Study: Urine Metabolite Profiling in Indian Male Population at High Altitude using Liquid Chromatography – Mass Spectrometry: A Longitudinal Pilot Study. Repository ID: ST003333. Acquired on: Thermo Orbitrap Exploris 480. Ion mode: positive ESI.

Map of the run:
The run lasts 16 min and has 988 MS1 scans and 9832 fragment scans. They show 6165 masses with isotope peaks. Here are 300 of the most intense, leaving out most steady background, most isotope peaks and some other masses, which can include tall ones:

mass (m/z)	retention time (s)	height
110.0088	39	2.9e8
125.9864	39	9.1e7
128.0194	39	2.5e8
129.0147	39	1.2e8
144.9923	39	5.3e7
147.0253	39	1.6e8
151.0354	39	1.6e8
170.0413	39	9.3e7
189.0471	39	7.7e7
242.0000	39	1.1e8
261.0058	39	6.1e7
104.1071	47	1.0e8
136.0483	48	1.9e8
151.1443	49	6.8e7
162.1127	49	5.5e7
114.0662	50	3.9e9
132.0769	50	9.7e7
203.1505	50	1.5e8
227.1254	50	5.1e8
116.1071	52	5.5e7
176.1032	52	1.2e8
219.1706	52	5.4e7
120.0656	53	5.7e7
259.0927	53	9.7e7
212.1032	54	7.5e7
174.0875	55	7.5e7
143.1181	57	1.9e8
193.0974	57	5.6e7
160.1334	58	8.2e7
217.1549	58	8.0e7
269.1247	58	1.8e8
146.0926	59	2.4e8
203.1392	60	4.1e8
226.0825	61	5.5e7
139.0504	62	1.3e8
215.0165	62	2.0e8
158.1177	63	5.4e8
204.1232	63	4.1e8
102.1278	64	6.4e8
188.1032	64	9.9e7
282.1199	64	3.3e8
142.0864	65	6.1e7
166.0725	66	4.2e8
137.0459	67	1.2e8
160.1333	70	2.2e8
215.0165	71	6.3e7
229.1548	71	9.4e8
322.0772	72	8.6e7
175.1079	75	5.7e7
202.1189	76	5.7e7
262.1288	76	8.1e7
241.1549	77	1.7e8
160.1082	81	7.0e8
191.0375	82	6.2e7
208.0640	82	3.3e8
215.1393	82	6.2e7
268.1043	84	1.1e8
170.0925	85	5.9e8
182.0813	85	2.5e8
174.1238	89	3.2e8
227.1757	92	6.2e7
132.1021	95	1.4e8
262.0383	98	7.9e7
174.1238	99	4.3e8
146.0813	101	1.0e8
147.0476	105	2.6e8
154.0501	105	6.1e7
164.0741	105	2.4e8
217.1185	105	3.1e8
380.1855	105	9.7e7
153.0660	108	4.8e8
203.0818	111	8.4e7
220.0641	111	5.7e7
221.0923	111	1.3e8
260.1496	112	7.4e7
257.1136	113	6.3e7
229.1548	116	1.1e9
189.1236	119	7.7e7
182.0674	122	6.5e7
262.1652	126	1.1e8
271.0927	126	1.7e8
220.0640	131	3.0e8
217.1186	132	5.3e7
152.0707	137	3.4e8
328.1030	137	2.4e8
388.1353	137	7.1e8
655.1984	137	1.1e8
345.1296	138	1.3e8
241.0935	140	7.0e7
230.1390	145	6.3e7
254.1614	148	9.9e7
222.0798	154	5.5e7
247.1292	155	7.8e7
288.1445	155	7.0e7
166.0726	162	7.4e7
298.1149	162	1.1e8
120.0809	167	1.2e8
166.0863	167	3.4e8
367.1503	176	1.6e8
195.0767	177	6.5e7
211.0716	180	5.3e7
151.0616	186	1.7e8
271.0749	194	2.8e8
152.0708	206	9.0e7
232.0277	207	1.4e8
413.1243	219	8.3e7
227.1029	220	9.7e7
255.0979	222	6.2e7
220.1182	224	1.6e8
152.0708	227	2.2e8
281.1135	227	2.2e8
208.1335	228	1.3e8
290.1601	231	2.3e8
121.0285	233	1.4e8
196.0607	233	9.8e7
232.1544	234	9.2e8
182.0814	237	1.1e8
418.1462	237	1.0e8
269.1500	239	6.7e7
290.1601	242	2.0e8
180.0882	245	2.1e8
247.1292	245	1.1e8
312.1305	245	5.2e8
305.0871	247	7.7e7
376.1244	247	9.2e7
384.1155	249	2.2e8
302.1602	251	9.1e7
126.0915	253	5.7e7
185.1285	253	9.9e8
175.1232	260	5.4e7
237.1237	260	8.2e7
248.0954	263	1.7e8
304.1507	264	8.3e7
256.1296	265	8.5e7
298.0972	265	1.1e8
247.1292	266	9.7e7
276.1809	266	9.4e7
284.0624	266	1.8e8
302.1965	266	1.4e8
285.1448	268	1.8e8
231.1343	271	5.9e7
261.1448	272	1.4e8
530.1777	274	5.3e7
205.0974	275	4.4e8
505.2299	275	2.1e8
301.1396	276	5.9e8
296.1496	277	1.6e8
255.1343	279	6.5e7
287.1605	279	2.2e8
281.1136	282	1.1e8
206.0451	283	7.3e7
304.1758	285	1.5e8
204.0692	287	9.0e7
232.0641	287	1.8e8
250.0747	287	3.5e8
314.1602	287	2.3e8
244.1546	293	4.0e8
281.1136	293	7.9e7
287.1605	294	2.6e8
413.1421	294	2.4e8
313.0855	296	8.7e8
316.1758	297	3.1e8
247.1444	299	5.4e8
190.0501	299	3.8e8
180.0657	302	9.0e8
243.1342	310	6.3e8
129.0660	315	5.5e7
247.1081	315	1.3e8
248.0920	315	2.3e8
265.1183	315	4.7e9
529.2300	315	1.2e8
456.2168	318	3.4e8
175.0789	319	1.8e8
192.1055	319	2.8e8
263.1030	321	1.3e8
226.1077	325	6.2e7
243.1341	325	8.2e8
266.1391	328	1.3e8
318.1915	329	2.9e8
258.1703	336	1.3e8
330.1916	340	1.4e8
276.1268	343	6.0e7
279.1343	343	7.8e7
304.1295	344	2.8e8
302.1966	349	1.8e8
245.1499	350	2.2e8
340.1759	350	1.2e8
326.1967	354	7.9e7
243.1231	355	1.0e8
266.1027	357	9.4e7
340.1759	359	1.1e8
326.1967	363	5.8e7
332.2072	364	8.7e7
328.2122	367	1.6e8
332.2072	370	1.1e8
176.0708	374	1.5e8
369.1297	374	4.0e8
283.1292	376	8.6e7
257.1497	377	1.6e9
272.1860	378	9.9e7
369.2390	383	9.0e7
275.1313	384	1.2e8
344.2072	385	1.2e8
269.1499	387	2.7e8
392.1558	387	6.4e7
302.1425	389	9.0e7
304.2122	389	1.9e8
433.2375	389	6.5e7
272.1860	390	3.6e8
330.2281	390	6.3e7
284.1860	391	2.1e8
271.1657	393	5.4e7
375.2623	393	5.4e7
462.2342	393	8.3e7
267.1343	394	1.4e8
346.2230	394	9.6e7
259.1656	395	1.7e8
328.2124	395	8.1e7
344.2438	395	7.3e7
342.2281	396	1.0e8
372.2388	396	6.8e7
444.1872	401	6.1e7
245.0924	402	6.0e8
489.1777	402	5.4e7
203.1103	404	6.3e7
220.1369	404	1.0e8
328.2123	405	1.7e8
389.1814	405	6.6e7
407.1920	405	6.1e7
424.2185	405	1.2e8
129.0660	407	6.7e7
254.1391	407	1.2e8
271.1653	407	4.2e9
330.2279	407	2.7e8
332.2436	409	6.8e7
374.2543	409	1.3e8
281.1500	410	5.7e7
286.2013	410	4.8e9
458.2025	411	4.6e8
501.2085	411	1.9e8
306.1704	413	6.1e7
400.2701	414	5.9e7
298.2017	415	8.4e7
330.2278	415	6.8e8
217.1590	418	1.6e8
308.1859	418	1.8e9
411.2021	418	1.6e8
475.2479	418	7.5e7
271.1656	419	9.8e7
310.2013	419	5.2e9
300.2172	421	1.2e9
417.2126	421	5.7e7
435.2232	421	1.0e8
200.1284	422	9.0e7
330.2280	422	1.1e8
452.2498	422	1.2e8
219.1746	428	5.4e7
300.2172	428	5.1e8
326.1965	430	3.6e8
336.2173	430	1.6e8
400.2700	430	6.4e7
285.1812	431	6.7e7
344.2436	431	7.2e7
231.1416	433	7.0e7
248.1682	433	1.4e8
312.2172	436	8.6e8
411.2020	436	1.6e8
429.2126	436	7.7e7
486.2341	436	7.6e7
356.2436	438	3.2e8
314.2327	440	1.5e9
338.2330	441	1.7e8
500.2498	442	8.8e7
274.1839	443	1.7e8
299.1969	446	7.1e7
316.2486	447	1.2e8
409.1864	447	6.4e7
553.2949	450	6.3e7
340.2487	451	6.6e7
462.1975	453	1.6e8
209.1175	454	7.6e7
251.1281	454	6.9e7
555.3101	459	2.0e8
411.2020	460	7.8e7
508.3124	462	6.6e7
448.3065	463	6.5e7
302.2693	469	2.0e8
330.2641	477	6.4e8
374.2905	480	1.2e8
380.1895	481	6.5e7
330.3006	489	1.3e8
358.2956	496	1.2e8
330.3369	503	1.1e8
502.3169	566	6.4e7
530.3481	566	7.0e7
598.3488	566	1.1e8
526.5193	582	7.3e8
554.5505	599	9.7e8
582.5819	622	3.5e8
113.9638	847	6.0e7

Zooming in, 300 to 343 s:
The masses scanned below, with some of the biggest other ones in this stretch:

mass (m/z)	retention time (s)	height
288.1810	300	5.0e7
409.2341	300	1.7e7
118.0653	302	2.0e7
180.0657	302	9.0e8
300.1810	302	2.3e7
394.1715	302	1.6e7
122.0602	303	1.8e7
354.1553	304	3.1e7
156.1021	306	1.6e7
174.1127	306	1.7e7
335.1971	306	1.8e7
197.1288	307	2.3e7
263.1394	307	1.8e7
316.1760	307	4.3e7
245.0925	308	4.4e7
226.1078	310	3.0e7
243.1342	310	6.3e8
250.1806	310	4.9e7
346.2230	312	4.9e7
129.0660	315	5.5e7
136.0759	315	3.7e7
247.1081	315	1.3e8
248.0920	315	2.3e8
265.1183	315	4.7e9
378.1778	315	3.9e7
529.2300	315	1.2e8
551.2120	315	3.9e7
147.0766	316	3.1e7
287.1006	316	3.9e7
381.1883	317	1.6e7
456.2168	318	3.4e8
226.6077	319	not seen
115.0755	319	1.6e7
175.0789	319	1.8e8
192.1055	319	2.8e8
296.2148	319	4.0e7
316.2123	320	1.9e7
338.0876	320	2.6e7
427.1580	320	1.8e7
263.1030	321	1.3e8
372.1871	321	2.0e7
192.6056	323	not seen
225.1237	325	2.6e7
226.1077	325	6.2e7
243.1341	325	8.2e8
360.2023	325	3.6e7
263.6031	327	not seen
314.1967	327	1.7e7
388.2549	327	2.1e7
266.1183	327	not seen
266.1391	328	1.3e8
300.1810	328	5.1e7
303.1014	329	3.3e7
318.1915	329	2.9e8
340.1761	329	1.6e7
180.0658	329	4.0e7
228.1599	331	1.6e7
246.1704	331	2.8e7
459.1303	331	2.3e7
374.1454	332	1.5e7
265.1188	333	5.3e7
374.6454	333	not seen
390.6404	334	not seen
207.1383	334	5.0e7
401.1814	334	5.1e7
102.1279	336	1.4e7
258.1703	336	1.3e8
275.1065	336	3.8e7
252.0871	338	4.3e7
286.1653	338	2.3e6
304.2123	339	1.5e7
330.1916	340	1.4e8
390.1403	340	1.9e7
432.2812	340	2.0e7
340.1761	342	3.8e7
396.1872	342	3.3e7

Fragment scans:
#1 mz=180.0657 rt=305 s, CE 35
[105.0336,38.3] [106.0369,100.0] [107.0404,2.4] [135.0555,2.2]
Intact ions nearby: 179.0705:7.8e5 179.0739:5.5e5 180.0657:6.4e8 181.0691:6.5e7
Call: Ion formula C9H10NO3+; adduct and structure open. Much of the strong signal is not assigned to this ion.

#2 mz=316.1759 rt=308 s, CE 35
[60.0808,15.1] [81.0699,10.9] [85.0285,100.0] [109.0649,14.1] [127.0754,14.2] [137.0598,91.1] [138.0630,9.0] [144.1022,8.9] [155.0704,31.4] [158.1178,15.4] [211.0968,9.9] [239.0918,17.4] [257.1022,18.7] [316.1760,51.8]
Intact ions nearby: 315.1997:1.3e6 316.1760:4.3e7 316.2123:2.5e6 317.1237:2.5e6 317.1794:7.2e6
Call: [M+H]+ of CAR 8:2;O2, C15H25NO6 (rule-based lipid annotation). The places of the oxygens and of any double bond are not determined.

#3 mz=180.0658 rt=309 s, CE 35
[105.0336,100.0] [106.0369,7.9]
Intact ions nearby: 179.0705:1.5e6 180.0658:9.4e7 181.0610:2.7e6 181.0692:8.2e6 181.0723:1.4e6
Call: Ion formula C9H10NO3+; adduct and structure open. Confidence 1.00. Likely class: Benzene and substituted derivatives.

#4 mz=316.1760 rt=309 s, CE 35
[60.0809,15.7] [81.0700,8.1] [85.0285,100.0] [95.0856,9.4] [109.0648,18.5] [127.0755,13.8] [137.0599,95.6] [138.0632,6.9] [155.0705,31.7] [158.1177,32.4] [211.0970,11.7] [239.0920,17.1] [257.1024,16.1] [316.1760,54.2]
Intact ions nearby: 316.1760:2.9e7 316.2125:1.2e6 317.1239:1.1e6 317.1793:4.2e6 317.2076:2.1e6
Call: [M+H]+ of CAR 8:2;O2, C15H25NO6 (rule-based lipid annotation). The places of the oxygens and of any double bond are not determined.

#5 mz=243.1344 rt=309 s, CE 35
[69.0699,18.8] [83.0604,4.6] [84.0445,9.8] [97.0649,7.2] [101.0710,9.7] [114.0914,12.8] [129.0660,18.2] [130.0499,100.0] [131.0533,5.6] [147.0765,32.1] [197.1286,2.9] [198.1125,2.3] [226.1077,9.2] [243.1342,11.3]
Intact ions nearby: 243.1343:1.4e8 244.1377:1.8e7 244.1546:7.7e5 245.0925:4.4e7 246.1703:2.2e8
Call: Likely formula C11H18N2O4 ([M+H]+, ion C11H19N2O4+). Confidence 0.74. Likely class: Carboxylic acids and derivatives.

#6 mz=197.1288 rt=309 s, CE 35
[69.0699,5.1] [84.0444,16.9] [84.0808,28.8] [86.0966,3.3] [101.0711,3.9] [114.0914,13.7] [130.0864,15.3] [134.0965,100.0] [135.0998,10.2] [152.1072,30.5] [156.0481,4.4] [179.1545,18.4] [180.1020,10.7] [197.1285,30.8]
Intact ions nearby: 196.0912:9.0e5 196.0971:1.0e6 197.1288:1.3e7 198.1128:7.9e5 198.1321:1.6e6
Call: Ion formula C10H17N2O2+; adduct and structure open. Confidence 0.97.
Possible structures for C10H16N2O2 [M+H]+ (probability):
- alpha-Amino-1H-pyrrole-1-hexanoic acid, NC(CCCCn1cccc1)C(=O)O, p=16%
- Amyclenomycin, NC1C=CC(CCC(N)C(=O)O)C=C1, p=4%
- other, p=80%

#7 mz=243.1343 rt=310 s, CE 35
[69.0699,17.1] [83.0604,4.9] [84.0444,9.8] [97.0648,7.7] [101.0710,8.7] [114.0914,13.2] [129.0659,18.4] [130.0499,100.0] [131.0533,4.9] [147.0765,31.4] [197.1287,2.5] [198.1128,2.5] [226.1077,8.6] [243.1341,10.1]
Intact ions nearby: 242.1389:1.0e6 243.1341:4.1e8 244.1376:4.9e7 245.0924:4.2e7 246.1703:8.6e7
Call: Likely formula C11H18N2O4 ([M+H]+, ion C11H19N2O4+). Confidence 0.74. Likely class: Carboxylic acids and derivatives.

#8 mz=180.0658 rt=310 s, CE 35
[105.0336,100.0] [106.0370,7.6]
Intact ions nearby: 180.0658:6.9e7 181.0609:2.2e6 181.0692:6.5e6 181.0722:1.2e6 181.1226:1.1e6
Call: Ion formula C9H10NO3+; adduct and structure open. Confidence 1.00. Likely class: Benzene and substituted derivatives.

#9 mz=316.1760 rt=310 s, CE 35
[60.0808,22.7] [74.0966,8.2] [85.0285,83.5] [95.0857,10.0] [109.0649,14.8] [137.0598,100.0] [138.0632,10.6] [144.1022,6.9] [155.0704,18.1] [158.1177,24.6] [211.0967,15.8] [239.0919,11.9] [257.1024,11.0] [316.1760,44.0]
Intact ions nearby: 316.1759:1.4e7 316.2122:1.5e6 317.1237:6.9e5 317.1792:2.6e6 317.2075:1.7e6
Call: acylcarnitine; CAR 8:2;O2; C15H25NO6; [M+H]+. Only the carbons, unsaturation and extra oxygens of the chain are known.

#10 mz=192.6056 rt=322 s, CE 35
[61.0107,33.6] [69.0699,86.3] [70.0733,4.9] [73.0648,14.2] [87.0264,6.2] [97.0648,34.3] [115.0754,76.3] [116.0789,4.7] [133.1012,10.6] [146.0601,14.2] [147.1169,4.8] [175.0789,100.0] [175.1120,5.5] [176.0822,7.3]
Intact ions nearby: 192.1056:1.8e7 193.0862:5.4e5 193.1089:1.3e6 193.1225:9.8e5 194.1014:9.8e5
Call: No annotation.

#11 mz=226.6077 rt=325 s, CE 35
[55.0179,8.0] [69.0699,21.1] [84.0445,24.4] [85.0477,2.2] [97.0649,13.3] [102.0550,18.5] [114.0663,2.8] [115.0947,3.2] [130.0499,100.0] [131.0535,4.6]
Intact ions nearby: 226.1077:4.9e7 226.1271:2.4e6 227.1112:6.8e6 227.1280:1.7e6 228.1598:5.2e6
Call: No annotation.

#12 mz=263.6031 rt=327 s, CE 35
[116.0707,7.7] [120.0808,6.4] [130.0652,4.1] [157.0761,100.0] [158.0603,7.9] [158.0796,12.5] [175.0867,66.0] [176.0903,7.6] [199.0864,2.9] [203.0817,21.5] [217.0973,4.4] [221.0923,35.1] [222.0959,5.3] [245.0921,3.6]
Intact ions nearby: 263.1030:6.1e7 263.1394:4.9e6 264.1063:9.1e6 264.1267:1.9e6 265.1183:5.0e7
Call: Unknown.

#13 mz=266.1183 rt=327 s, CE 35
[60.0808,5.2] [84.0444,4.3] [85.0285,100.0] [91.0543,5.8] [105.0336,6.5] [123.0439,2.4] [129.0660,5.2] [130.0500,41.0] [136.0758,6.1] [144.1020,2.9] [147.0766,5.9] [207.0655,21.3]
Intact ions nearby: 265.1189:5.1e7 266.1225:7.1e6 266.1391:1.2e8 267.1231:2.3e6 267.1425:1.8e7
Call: Small ions: 147.0766 C5H11N2O3+, 130.0500 C5H8NO3+, 91.0543 C7H7+, 85.0285 C4H5O2+, 60.0808 C3H10N+. Often a marker: 85.0285 (the acylcarnitine marker); isomers are possible.

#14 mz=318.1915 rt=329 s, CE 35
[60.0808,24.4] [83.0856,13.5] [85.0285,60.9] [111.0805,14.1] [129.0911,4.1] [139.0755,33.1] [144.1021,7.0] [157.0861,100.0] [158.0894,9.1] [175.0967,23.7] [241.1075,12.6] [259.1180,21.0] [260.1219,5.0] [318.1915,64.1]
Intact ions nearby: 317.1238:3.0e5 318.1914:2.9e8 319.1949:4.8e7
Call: Tentatively the lipid CAR 8:1;O2 (C15H27NO6, [M+H]+). Confidence 0.53.

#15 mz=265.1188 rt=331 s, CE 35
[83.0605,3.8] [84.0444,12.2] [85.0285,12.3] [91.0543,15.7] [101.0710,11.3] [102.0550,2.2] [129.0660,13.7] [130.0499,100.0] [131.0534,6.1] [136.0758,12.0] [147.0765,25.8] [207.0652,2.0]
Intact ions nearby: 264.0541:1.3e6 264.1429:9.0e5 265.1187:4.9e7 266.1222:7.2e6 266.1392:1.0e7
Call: Putatively Phenylacetylglutamine (C13H16N2O4, [M+H]+): NC(=O)CCC(NC(=O)Cc1ccccc1)C(=O)O Isomers are not excluded. Compound class: Carboxylic acids and derivatives.

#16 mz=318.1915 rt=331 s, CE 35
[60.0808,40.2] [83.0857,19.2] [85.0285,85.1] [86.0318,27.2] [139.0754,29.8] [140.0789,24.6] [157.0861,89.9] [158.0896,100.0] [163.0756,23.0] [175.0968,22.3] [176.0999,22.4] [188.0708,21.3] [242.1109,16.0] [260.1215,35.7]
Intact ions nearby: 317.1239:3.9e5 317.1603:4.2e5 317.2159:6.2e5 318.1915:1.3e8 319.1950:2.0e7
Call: Level 3: CAR 8:1;O2 | C15H27NO6 | [M+H]+. Only the carbons, unsaturation and extra oxygens of the chain are known.

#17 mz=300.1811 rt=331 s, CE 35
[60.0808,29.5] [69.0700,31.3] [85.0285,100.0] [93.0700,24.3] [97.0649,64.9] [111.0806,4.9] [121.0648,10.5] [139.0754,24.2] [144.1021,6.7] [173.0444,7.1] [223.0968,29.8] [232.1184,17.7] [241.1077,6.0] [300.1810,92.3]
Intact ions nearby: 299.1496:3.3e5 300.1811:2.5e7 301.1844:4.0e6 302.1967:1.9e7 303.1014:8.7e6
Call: Lipid: CAR 8:2;O (C15H25NO5, [M+H]+). Only the carbons, unsaturation and extra oxygens of the chain are known.

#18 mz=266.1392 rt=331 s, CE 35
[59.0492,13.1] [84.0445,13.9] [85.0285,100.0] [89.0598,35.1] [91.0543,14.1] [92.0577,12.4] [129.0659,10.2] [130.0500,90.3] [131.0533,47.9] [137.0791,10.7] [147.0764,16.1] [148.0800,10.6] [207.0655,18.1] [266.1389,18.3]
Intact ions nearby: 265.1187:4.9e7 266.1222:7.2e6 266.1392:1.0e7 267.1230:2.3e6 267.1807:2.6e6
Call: Ion formula C14H20NO4+; adduct and structure open. Confidence 1.00.

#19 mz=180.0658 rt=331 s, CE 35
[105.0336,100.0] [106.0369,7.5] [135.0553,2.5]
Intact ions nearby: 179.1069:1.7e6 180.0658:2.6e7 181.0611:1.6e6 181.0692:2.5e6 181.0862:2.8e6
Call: Ion formula C9H10NO3+; adduct and structure open. Confidence 1.00.

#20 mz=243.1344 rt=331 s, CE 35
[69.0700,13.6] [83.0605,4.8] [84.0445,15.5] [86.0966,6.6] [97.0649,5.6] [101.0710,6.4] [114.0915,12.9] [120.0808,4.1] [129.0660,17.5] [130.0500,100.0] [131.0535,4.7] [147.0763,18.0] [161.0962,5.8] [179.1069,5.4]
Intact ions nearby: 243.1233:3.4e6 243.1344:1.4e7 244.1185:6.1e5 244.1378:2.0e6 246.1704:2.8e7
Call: Likely formula C11H18N2O4 ([M+H]+, ion C11H19N2O4+). Confidence 0.73. Likely class: Carboxylic acids and derivatives.

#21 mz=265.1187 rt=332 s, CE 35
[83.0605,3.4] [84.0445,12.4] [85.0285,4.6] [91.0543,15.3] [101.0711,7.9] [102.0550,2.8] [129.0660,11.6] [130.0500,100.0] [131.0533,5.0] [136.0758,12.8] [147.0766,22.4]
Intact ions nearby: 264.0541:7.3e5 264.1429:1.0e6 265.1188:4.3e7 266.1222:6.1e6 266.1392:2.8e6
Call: Neutral formula C13H16N2O4 ([M+H]+); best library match Phenylacetylglutamine, SMILES NC(=O)CCC(NC(=O)Cc1ccccc1)C(=O)O.

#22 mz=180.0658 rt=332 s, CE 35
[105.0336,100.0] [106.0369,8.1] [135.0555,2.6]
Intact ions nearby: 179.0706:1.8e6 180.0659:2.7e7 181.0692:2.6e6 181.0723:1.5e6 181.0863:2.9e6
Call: Ion formula C9H10NO3+; adduct and structure open. Confidence 1.00.

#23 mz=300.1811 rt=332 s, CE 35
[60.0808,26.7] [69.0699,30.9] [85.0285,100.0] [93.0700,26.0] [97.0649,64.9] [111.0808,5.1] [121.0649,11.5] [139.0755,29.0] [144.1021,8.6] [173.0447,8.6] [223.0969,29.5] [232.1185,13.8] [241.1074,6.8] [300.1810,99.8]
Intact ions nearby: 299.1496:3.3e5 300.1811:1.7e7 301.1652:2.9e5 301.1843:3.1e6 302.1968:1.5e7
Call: acylcarnitine; CAR 8:2;O; C15H25NO5; [M+H]+. The places of the oxygens and of any double bond are not determined.

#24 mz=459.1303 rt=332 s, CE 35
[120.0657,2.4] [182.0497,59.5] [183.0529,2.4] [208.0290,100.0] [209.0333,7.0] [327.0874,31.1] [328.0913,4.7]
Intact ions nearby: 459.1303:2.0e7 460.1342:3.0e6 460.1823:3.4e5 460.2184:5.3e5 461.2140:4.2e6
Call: [M+H]+ of C16H22N6O8S, probably CSc1nc(NC(=O)NC(C(=O)O)C(C)O)c2ncn(C3OC(CO)C(O)C3O)c2n1. Confidence 0.74. Likely class: Purine nucleosides.
Possible structures for C16H22N6O8S [M+H]+ (probability):
- CSc1nc(NC(=O)NC(C(=O)O)C(C)O)c2ncn(C3OC(CO)C(O)C3O)c2n1, p=74%
- other, p=26%

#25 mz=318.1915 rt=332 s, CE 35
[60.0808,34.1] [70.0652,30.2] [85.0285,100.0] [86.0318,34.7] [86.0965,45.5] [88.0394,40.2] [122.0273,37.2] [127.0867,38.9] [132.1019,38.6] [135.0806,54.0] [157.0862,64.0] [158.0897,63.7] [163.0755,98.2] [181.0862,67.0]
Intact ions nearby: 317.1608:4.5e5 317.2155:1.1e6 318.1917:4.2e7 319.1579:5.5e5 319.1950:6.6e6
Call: Lipid: CAR 8:1;O2 (C15H27NO6, [M+H]+).

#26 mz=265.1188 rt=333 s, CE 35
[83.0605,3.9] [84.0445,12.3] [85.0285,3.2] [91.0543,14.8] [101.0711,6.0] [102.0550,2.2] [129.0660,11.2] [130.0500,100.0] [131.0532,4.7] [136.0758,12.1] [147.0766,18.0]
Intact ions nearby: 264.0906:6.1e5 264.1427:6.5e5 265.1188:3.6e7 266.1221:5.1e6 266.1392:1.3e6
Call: Neutral formula C13H16N2O4 ([M+H]+); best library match Phenylacetylglutamine, SMILES NC(=O)CCC(NC(=O)Cc1ccccc1)C(=O)O. Stereochemistry is not determined. Compound class: Organic acids and derivatives > Carboxylic acids and derivatives.

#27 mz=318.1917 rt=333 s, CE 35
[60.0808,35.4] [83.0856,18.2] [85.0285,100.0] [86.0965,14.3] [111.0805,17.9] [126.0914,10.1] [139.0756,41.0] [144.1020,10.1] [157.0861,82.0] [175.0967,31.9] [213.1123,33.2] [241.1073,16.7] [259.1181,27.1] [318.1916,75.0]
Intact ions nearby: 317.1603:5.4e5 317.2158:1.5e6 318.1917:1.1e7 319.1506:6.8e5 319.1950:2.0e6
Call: CAR 8:1;O2, C15H27NO6, [M+H]+; acylcarnitine by its class-specific fragments. Only the carbons, unsaturation and extra oxygens of the chain are known.

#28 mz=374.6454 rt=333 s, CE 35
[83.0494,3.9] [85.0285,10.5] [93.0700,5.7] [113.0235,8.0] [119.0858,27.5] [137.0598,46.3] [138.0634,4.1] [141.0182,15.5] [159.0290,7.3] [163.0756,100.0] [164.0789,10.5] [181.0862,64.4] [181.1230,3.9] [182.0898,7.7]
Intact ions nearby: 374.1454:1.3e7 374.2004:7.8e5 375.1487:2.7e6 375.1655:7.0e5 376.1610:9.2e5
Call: Small ions: 141.0182 C6H5O4+, 137.0598 C8H9O2+, 119.0858 C9H11+, 113.0235 C5H5O3+, 85.0285 C4H5O2+.

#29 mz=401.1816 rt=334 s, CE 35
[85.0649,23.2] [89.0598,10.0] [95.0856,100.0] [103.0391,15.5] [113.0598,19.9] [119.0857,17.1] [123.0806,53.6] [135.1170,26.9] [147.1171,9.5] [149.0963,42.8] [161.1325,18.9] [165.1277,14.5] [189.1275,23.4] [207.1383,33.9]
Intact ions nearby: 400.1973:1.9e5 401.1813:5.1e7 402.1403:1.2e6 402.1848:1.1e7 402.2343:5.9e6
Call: Likely formula C19H28O9 ([M+H]+, ion C19H29O9+). Confidence 0.84.

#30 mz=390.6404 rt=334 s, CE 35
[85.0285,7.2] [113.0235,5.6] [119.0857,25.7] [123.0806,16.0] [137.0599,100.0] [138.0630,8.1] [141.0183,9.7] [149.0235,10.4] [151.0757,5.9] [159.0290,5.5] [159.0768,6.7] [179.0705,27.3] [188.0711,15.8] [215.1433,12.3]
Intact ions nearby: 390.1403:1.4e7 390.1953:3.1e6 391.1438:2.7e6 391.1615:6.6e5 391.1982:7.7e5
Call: Small ions: 141.0183 C6H5O4+, 137.0599 C8H9O2+, 123.0806 C8H11O+, 119.0857 C9H11+, 85.0285 C4H5O2+.

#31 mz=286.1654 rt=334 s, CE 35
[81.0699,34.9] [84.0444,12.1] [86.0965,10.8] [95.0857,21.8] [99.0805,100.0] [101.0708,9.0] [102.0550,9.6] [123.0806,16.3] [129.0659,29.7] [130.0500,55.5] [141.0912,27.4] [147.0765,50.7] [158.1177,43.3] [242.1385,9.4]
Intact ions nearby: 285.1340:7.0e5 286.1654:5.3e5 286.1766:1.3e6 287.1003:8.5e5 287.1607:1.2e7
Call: Small ions: 158.1177 C8H16NO2+, 141.0912 C8H13O2+, 130.0500 C5H8NO3+, 99.0805 C6H11O+, 81.0699 C6H9+. The spectrum may be mixed.

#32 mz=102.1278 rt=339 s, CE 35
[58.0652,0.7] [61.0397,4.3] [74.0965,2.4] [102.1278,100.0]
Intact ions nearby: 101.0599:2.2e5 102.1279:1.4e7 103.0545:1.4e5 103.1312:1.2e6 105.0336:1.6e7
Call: Ion formula C6H16N+; adduct and structure open.

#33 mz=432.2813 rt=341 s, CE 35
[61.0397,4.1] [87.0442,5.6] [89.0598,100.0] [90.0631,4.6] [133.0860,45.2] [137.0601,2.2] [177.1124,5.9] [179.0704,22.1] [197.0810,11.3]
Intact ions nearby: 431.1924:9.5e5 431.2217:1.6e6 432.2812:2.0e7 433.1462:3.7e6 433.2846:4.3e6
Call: [M+NH4]+ of C18H38O10, probably Nonaethylene glycol, OCCOCCOCCOCCOCCOCCOCCOCCOCCO. Confidence 0.74.
Possible structures for C18H38O10 [M+NH4]+ (probability):
- Nonaethylene glycol, OCCOCCOCCOCCOCCOCCOCCOCCOCCO, p=74%
- other, p=26%

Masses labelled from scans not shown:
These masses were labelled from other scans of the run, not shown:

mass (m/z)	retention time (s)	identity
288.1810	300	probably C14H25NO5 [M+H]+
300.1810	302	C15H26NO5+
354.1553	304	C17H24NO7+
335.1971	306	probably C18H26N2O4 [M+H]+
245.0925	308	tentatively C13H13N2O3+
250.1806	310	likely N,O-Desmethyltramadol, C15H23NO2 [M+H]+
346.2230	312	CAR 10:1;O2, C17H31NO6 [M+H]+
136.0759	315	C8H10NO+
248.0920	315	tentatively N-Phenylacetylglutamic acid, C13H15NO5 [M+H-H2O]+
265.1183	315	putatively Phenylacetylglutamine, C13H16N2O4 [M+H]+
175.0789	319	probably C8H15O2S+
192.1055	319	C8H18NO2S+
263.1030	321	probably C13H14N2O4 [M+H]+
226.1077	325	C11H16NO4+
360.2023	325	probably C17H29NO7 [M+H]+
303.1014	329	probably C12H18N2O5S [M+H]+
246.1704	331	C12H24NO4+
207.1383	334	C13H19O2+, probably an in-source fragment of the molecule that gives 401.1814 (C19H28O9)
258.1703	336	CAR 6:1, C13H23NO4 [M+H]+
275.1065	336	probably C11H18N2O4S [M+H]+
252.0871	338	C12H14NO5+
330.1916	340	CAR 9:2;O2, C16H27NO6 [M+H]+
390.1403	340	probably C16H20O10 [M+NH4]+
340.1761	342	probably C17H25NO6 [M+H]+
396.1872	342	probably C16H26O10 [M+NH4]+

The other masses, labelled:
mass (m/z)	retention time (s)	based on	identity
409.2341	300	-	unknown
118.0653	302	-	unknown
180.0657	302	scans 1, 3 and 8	probably C9H10NO3+ (the spectrum may be mixed)
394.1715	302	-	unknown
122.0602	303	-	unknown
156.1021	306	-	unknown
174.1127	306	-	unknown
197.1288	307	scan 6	C10H17N2O2+
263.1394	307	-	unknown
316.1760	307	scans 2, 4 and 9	CAR 8:2;O2, C15H25NO6 [M+H]+
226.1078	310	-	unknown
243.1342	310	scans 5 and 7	probably C11H18N2O4 [M+H]+
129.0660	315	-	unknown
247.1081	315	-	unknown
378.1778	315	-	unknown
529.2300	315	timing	probably [2M+H]+ of the molecule that gives 265.1183 (putatively Phenylacetylglutamine)
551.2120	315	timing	probably [2M+Na]+ of the molecule that gives 265.1183 (putatively Phenylacetylglutamine)
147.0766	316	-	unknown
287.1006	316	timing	probably [M+Na]+ of the molecule that gives 265.1183 (putatively Phenylacetylglutamine)
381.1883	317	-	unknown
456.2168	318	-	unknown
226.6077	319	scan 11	unknown
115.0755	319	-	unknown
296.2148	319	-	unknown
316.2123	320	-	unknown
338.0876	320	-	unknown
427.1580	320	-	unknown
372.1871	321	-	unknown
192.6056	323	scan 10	unknown
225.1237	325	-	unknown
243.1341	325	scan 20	probably C11H18N2O4 [M+H]+
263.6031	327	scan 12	unknown
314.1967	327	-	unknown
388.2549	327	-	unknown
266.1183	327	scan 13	unknown
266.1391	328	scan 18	C14H20NO4+
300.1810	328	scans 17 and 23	CAR 8:2;O, C15H25NO5 [M+H]+
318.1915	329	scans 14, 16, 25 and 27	CAR 8:1;O2, C15H27NO6 [M+H]+
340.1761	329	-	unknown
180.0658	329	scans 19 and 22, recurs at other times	C9H10NO3+ (perhaps background, or a peak's tail)
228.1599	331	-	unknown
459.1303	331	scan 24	likely CSc1nc(NC(=O)NC(C(=O)O)C(C)O)c2ncn(C3OC(CO)C(O)C3O)c2n1, C16H22N6O8S [M+H]+
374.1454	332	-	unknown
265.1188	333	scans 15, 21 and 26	putatively Phenylacetylglutamine, C13H16N2O4 [M+H]+
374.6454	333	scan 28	unknown
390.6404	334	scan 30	unknown
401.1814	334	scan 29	probably C19H28O9 [M+H]+
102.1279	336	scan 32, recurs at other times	probably C6H16N+ (perhaps background, or a peak's tail)
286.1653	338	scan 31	unknown
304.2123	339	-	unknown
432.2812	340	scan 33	likely Nonaethylene glycol, C18H38O10 [M+NH4]+, usually a lab contaminant

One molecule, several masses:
- At 315 s, 4 masses probably come from one molecule, putatively Phenylacetylglutamine (C13H16N2O4): 265.1183 [M+H]+, 287.1006 [M+Na]+, 529.2300 [2M+H]+ and 551.2120 [2M+Na]+.
- At 334 s, 2 masses probably come from one molecule, C19H28O9: 401.1814 [M+H]+ and 207.1383 fragment.